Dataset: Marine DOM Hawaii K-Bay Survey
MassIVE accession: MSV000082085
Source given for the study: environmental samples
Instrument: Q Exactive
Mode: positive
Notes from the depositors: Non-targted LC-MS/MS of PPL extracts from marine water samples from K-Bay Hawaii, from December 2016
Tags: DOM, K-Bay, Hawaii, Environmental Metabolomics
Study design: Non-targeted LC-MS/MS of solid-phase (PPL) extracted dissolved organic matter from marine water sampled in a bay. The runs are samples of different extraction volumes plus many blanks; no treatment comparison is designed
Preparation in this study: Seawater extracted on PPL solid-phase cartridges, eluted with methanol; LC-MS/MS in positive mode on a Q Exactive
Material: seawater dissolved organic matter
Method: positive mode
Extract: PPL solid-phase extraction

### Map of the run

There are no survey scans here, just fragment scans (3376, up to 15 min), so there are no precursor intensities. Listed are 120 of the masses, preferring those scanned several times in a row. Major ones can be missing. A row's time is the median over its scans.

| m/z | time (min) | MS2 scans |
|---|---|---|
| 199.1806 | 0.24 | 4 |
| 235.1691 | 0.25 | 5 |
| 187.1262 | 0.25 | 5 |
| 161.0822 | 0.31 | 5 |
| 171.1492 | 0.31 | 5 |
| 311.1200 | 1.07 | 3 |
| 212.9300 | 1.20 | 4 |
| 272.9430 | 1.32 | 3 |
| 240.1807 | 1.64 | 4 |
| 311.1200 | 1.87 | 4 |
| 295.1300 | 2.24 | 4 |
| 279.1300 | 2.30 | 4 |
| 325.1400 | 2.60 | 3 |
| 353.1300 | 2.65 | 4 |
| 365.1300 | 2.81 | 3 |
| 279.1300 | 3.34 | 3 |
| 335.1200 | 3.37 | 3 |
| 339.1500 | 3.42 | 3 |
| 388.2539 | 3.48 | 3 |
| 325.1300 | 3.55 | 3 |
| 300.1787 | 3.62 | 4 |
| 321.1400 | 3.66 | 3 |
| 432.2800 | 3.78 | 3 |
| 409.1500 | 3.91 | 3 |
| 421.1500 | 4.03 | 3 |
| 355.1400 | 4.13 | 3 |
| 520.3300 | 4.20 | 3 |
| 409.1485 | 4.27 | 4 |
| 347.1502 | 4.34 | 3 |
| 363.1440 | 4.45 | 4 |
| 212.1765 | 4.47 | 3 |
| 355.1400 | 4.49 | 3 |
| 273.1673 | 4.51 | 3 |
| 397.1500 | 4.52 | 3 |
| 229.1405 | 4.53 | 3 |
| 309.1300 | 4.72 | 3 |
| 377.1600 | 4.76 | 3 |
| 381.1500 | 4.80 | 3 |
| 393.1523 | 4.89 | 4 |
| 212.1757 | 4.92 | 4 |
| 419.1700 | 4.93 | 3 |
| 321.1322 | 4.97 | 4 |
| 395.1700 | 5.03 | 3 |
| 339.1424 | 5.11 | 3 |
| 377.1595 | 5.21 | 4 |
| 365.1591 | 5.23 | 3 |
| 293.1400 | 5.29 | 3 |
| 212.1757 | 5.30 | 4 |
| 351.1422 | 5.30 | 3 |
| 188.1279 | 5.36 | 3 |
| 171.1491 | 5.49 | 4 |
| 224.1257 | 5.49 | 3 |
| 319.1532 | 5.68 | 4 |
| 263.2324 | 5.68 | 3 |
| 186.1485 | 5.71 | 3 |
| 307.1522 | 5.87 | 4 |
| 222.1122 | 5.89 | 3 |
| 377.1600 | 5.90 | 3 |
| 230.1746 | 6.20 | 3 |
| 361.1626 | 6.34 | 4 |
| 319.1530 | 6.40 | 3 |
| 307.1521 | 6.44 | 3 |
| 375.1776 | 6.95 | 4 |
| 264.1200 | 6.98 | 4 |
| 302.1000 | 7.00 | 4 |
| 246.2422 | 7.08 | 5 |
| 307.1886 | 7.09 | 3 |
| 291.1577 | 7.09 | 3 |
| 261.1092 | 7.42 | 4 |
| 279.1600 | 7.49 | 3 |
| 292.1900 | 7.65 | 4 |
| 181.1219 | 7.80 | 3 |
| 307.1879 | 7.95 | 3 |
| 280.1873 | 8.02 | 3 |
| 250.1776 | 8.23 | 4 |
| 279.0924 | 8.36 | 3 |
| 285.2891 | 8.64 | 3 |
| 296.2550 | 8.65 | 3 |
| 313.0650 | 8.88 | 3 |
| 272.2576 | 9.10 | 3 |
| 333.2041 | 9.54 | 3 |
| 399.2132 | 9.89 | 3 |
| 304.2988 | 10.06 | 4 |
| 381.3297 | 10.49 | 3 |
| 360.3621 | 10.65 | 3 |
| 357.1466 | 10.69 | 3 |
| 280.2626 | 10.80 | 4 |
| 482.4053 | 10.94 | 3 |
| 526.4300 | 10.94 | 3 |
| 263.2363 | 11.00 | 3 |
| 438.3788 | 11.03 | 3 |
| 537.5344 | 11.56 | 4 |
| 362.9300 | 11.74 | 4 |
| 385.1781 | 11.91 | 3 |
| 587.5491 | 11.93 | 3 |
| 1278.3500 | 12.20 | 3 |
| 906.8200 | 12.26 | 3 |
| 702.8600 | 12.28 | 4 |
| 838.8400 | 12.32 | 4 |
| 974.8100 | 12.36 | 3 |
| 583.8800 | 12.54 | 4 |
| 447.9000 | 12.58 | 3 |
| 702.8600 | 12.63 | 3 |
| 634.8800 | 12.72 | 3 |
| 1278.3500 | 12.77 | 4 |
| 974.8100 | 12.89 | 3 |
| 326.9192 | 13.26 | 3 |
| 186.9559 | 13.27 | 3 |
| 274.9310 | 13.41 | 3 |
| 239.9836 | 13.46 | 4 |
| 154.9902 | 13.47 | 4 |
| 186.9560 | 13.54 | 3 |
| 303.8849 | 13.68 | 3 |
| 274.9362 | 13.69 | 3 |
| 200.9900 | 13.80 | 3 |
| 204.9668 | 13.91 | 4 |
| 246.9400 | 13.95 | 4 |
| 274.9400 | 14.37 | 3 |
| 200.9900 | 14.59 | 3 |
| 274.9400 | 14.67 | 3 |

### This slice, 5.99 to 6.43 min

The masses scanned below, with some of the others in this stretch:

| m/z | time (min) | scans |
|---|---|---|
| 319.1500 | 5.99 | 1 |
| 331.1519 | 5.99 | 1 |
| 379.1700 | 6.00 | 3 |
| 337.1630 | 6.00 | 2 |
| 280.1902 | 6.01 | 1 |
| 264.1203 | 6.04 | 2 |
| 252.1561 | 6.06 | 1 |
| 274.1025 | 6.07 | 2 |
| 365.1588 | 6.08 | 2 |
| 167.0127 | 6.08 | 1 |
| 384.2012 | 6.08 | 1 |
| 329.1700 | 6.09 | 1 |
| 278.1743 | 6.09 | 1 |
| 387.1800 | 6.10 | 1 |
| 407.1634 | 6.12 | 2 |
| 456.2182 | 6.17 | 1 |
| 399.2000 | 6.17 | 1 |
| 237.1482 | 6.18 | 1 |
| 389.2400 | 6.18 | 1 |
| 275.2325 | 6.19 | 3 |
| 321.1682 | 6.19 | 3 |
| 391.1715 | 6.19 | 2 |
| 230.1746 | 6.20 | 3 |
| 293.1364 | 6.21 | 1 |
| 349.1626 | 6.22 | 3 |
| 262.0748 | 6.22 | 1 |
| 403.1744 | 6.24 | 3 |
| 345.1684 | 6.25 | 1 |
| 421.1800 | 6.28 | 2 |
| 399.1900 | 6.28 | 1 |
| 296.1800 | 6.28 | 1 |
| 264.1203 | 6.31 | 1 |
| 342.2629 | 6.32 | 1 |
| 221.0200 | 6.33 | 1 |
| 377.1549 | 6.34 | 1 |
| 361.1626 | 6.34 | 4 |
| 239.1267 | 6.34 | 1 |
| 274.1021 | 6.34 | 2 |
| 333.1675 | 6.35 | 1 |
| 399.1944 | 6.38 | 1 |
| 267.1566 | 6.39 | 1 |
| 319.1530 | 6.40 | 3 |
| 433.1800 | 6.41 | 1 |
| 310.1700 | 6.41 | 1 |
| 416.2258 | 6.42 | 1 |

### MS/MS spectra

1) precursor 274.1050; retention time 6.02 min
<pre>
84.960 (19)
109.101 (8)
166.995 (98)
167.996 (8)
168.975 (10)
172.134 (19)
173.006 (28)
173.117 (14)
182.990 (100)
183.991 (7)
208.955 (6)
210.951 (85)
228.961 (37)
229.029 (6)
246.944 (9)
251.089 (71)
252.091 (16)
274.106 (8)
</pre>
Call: Fragments with one fitting formula: 109.101 C8H13+.

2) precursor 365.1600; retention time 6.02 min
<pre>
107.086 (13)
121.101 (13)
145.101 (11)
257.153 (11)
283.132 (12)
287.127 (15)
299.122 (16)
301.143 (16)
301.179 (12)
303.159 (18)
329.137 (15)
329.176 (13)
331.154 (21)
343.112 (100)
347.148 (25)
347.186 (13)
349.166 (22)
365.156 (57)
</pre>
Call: Fragments with one fitting formula: 145.101 C11H13+, 121.101 C9H13+, 107.086 C8H11+.

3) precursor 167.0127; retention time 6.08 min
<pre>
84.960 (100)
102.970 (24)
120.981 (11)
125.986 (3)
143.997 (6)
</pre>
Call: Reads as inorganic or metal-containing ion. (p = 0.80)

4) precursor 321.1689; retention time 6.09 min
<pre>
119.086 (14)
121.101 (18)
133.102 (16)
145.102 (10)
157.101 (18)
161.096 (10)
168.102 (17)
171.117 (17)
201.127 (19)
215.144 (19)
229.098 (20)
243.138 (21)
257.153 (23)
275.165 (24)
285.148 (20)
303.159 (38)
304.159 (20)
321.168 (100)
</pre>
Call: The ion is C18H25O5+. (p = 0.99).
Peak formulas, by exact mass: 119.086 C9H11+ | 121.101 C9H13+ | 133.102 C10H13+ | 145.102 C11H13+ | 157.101 C12H13+ | 161.096 C11H13O+ | 171.117 C13H15+ | 201.127 C14H17O+ | 215.144 C15H19O+ | 243.138 C16H19O2+ | 257.153 C17H21O2+ | 275.165 C17H23O3+ | 285.148 C18H21O3+ | 303.159 C18H23O4+ | 321.168 C18H25O5+ (precursor)

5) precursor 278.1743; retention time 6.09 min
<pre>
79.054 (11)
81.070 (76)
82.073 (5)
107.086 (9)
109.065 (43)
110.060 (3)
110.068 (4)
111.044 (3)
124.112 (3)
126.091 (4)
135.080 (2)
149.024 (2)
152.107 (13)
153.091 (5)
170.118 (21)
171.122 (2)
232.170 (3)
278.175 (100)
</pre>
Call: The ion is C16H24NO3+. (p = 1.00).
Peak formulas, by exact mass: 79.054 C6H7+ | 81.070 C6H9+ | 107.086 C8H11+ | 109.065 C7H9O+ | 110.060 C6H8NO+ | 126.091 C7H12NO+ | 152.107 C9H14NO+ | 153.091 C9H13O2+ | 170.118 C9H16NO2+ | 278.175 C16H24NO3+ (precursor)

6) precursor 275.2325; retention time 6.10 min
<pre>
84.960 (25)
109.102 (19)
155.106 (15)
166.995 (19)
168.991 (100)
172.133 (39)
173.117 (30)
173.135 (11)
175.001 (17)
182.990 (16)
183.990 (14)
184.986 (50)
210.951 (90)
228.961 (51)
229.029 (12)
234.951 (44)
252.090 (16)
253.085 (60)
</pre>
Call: Fragments with one fitting formula: 173.117 C9H17O3+, 172.133 C9H18NO2+.

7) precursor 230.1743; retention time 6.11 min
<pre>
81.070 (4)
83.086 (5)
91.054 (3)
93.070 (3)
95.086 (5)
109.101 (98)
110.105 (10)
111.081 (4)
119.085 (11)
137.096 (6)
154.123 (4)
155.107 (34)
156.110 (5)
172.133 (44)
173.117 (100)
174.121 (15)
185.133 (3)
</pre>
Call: The ion is C12H24NO3+. (p = 0.94).
Peak formulas, by exact mass: 83.086 C6H11+ | 95.086 C7H11+ | 109.101 C8H13+ | 111.081 C7H11O+ | 119.085 C9H11+ | 137.096 C9H13O+ | 155.107 C9H15O2+ | 172.133 C9H18NO2+ | 173.117 C9H17O3+

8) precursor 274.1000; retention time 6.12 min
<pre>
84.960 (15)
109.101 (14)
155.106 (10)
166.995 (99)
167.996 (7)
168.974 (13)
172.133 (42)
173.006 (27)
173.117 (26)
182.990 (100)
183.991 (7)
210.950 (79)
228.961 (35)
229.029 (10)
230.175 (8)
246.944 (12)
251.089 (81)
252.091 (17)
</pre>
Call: Fragments with one fitting formula: 109.101 C8H13+.

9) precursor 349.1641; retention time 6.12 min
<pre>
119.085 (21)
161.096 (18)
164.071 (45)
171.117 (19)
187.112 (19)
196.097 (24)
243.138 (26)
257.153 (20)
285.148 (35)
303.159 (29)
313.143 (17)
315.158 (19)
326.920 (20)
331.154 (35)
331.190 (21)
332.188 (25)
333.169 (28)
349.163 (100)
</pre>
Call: Likely formula C19H24O6 ([M+H]+, ion C19H25O6+). (p = 0.82).
Peak formulas, by exact mass: 119.085 C9H11+ | 161.096 C11H13O+ | 171.117 C13H15+ | 187.112 C13H15O+ | 243.138 C16H19O2+ | 257.153 C17H21O2+ | 285.148 C18H21O3+ | 303.159 C18H23O4+ | 313.143 C19H21O4+ | 331.154 C19H23O5+ | 349.163 C19H25O6+ (precursor)

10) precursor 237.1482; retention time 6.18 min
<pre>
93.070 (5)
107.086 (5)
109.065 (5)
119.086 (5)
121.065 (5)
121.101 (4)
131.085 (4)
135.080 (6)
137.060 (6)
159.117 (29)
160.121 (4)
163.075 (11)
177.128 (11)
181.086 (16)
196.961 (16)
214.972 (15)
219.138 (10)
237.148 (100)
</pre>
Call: Likely formula C14H20O3 ([M+H]+, ion C14H21O3+). (p = 0.95).
Peak formulas, by exact mass: 93.070 C7H9+ | 107.086 C8H11+ | 109.065 C7H9O+ | 119.086 C9H11+ | 121.065 C8H9O+ | 121.101 C9H13+ | 131.085 C10H11+ | 135.080 C9H11O+ | 137.060 C8H9O2+ | 159.117 C12H15+ | 163.075 C10H11O2+ | 177.128 C12H17O+ | 181.086 C10H13O3+ | 219.138 C14H19O2+ | 237.148 C14H21O3+ (precursor)

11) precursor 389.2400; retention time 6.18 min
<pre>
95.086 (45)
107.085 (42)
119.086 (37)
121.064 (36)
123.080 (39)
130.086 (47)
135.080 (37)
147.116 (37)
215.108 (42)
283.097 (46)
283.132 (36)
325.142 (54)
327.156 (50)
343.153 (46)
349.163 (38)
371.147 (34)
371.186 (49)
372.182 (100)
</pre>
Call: Best ion formula, uncertain: C20H34N2NaO4+. (p = 0.58).
Peak formulas, by exact mass: 95.086 C7H11+ | 107.085 C8H11+ | 119.086 C9H11+ | 121.064 C8H9O+ | 123.080 C8H11O+ | 130.086 C6H12NO2+ | 135.080 C9H11O+ | 147.116 C11H15+
Possible structures for C20H34N2O4 [M+Na]+ (probability): CCCCCCC1CCC2(NC(=O)NC2=O)C1CCCCCCC(=O)O 38% | none of these 62%

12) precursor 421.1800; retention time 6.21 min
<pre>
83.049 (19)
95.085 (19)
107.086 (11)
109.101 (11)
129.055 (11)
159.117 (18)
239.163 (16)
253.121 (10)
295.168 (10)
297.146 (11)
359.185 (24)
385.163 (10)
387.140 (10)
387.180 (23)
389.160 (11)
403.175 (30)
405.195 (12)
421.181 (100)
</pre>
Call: Fragments with one fitting formula: 159.117 C12H15+, 129.055 C6H9O3+, 109.101 C8H13+, 107.086 C8H11+, 95.085 C7H11+, 83.049 C5H7O+.

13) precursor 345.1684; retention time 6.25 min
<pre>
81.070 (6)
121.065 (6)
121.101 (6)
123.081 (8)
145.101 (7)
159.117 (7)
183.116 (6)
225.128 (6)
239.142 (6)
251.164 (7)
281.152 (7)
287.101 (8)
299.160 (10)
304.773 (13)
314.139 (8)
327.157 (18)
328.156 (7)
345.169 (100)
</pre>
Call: The ion is C20H25O5+. (p = 0.98).
Peak formulas, by exact mass: 81.070 C6H9+ | 121.065 C8H9O+ | 121.101 C9H13+ | 123.081 C8H11O+ | 145.101 C11H13+ | 159.117 C12H15+ | 183.116 C14H15+ | 225.128 C16H17O+ | 239.142 C17H19O+ | 345.169 C20H25O5+ (precursor)
Possible structures for C20H26O6 [M+H-H2O]+ (probability): Enmein, C=C1C(=O)C23CC1CCC2C12COC(O)C1C(C)(C)C(O)CC2OC3=O 23% | none of these 77%

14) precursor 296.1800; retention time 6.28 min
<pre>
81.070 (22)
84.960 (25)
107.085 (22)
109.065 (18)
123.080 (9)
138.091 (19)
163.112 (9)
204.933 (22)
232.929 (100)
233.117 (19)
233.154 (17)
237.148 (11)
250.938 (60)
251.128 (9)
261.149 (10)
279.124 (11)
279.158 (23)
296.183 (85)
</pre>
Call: Fragments with one fitting formula: 163.112 C11H15O+, 109.065 C7H9O+, 107.085 C8H11+, 81.070 C6H9+.

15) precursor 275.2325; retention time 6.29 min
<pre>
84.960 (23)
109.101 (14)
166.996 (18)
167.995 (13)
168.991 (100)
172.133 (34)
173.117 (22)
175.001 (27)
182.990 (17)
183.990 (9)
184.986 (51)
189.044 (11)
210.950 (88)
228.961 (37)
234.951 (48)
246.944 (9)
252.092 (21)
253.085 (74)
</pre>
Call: Fragments with one fitting formula: 173.117 C9H17O3+, 172.133 C9H18NO2+.

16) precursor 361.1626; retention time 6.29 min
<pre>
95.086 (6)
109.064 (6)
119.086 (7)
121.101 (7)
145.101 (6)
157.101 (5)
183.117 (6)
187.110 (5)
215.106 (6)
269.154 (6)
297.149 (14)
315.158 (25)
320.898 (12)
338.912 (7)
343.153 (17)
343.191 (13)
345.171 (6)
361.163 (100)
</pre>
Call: Best ion formula, uncertain: C20H25O6+. (p = 0.58).
Peak formulas, by exact mass: 95.086 C7H11+ | 109.064 C7H9O+ | 119.086 C9H11+ | 121.101 C9H13+ | 145.101 C11H13+ | 157.101 C12H13+ | 183.117 C14H15+ | 215.106 C14H15O2+ | 269.154 C18H21O2+ | 297.149 C19H21O3+ | 343.153 C20H23O5+ | 361.163 C20H25O6+ (precursor)

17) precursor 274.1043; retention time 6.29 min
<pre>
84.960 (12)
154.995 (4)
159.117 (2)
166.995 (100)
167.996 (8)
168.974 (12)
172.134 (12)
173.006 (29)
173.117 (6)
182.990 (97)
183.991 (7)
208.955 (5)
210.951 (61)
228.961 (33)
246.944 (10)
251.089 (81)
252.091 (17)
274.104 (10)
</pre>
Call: Not annotated.

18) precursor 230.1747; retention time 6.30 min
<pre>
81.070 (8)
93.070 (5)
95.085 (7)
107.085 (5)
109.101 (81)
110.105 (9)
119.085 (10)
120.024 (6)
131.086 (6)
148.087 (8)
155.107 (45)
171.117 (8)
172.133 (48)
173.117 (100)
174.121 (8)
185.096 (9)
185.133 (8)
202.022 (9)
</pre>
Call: The ion is C12H24NO3+. (p = 0.94).
Peak formulas, by exact mass: 81.070 C6H9+ | 93.070 C7H9+ | 95.085 C7H11+ | 107.085 C8H11+ | 109.101 C8H13+ | 119.085 C9H11+ | 131.086 C10H11+ | 155.107 C9H15O2+ | 172.133 C9H18NO2+ | 173.117 C9H17O3+

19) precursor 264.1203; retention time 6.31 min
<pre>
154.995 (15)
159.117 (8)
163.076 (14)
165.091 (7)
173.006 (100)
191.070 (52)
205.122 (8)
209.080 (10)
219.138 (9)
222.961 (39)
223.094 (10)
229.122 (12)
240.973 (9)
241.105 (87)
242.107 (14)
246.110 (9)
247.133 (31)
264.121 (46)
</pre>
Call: Best ion formula, uncertain: C12H19NNaO4+. This ion alone may not settle the call. Some main peaks are unassigned, so the spectrum may be mixed.

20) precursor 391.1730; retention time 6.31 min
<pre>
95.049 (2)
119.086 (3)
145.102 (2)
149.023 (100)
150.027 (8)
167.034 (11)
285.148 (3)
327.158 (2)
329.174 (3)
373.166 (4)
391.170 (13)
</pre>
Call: Likely formula C21H26O7 ([M+H]+, ion C21H27O7+). This scan alone may not settle the call. (p = 0.74).
Peak formulas, by exact mass: 149.023 C8H5O3+ | 167.034 C8H7O4+

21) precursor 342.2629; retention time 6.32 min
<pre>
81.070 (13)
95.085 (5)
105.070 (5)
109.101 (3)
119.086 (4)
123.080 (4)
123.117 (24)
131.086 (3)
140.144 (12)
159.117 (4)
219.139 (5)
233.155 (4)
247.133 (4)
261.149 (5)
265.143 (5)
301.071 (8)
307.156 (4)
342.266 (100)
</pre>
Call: The ion is C19H36NO4+. (p = 0.95).
Peak formulas, by exact mass: 81.070 C6H9+ | 95.085 C7H11+ | 105.070 C8H9+ | 109.101 C8H13+ | 119.086 C9H11+ | 123.080 C8H11O+ | 123.117 C9H15+ | 131.086 C10H11+ | 140.144 C9H18N+ | 159.117 C12H15+ | 342.266 C19H36NO4+ (precursor)

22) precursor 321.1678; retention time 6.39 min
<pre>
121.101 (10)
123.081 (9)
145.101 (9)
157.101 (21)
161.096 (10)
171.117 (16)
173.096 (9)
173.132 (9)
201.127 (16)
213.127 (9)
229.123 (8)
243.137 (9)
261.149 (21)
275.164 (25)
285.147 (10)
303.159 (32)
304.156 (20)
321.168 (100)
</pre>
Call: Best ion formula, uncertain: C18H25O5+. (p = 0.60).
Peak formulas, by exact mass: 121.101 C9H13+ | 123.081 C8H11O+ | 145.101 C11H13+ | 157.101 C12H13+ | 161.096 C11H13O+ | 171.117 C13H15+ | 173.096 C12H13O+ | 173.132 C13H17+ | 201.127 C14H17O+ | 213.127 C15H17O+ | 229.123 C15H17O2+ | 243.137 C16H19O2+ | 261.149 C16H21O3+ | 275.164 C17H23O3+ | 285.147 C18H21O3+ | 303.159 C18H23O4+ | 321.168 C18H25O5+ (precursor)

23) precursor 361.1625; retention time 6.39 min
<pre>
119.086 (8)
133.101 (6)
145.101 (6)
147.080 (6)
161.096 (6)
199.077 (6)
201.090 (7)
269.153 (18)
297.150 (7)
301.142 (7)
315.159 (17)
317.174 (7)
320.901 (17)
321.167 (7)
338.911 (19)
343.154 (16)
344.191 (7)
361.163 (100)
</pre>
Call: Likely formula C20H24O6 ([M+H]+, ion C20H25O6+). This scan alone may not settle the call. (p = 0.76).
Peak formulas, by exact mass: 119.086 C9H11+ | 133.101 C10H13+ | 145.101 C11H13+ | 147.080 C10H11O+ | 161.096 C11H13O+ | 269.153 C18H21O2+ | 297.150 C19H21O3+ | 315.159 C19H23O4+ | 317.174 C19H25O4+ | 343.154 C20H23O5+ | 361.163 C20H25O6+ (precursor)

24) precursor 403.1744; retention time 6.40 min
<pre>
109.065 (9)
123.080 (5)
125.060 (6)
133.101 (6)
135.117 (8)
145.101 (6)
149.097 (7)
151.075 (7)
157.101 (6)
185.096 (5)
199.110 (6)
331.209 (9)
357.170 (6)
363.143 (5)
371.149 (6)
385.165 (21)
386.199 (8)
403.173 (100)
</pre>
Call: Mass differences fit H2O to 385.165, CH4O to 371.149, CH2O2 to 357.170. Fragments with one fitting formula: 157.101 C12H13+, 145.101 C11H13+, 135.117 C10H15+, 133.101 C10H13+, 125.060 C7H9O2+, 109.065 C7H9O+.

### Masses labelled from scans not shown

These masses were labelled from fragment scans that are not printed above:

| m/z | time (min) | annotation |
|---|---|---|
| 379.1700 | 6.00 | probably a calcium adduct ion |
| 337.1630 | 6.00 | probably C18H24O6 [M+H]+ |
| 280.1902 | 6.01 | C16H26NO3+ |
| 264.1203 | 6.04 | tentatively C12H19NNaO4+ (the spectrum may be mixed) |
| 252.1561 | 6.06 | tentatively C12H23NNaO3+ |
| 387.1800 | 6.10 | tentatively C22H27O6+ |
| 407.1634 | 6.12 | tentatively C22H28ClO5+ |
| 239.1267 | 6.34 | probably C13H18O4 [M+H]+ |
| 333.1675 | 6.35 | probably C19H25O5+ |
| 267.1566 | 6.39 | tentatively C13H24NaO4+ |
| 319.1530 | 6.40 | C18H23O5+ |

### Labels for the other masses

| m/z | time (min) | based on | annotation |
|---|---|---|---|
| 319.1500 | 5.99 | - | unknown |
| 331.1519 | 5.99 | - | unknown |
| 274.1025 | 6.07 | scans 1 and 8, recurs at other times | unknown (perhaps background, or a peak's tail) |
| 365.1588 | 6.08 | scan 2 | unknown |
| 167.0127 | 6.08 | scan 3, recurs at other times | probably an inorganic or metal-containing ion (perhaps background, or a peak's tail) |
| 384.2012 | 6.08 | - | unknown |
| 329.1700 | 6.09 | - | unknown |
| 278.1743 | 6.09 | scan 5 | C16H24NO3+ |
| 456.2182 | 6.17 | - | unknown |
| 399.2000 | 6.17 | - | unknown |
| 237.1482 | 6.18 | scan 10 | probably C14H20O3 [M+H]+ |
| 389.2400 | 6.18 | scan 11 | tentatively C20H34N2NaO4+ |
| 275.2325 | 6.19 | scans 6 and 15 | unknown |
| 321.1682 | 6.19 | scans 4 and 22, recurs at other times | C18H25O5+ (perhaps background, or a peak's tail) |
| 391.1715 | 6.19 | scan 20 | probably C21H26O7 [M+H]+ |
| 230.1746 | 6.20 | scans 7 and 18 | C12H24NO3+ |
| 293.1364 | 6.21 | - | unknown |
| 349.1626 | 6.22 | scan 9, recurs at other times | probably C19H24O6 [M+H]+ (perhaps background, or a peak's tail) |
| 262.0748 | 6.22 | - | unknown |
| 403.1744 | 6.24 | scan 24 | unknown |
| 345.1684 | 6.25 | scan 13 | C20H25O5+ |
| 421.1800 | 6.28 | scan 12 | unknown |
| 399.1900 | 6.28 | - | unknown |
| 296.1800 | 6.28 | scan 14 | unknown |
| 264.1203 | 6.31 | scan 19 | tentatively C12H19NNaO4+ (the spectrum may be mixed) |
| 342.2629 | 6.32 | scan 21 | C19H36NO4+ |
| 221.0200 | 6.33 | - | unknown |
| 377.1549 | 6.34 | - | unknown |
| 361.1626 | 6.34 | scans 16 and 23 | probably C20H24O6 [M+H]+ |
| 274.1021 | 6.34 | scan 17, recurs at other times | unknown (perhaps background, or a peak's tail) |
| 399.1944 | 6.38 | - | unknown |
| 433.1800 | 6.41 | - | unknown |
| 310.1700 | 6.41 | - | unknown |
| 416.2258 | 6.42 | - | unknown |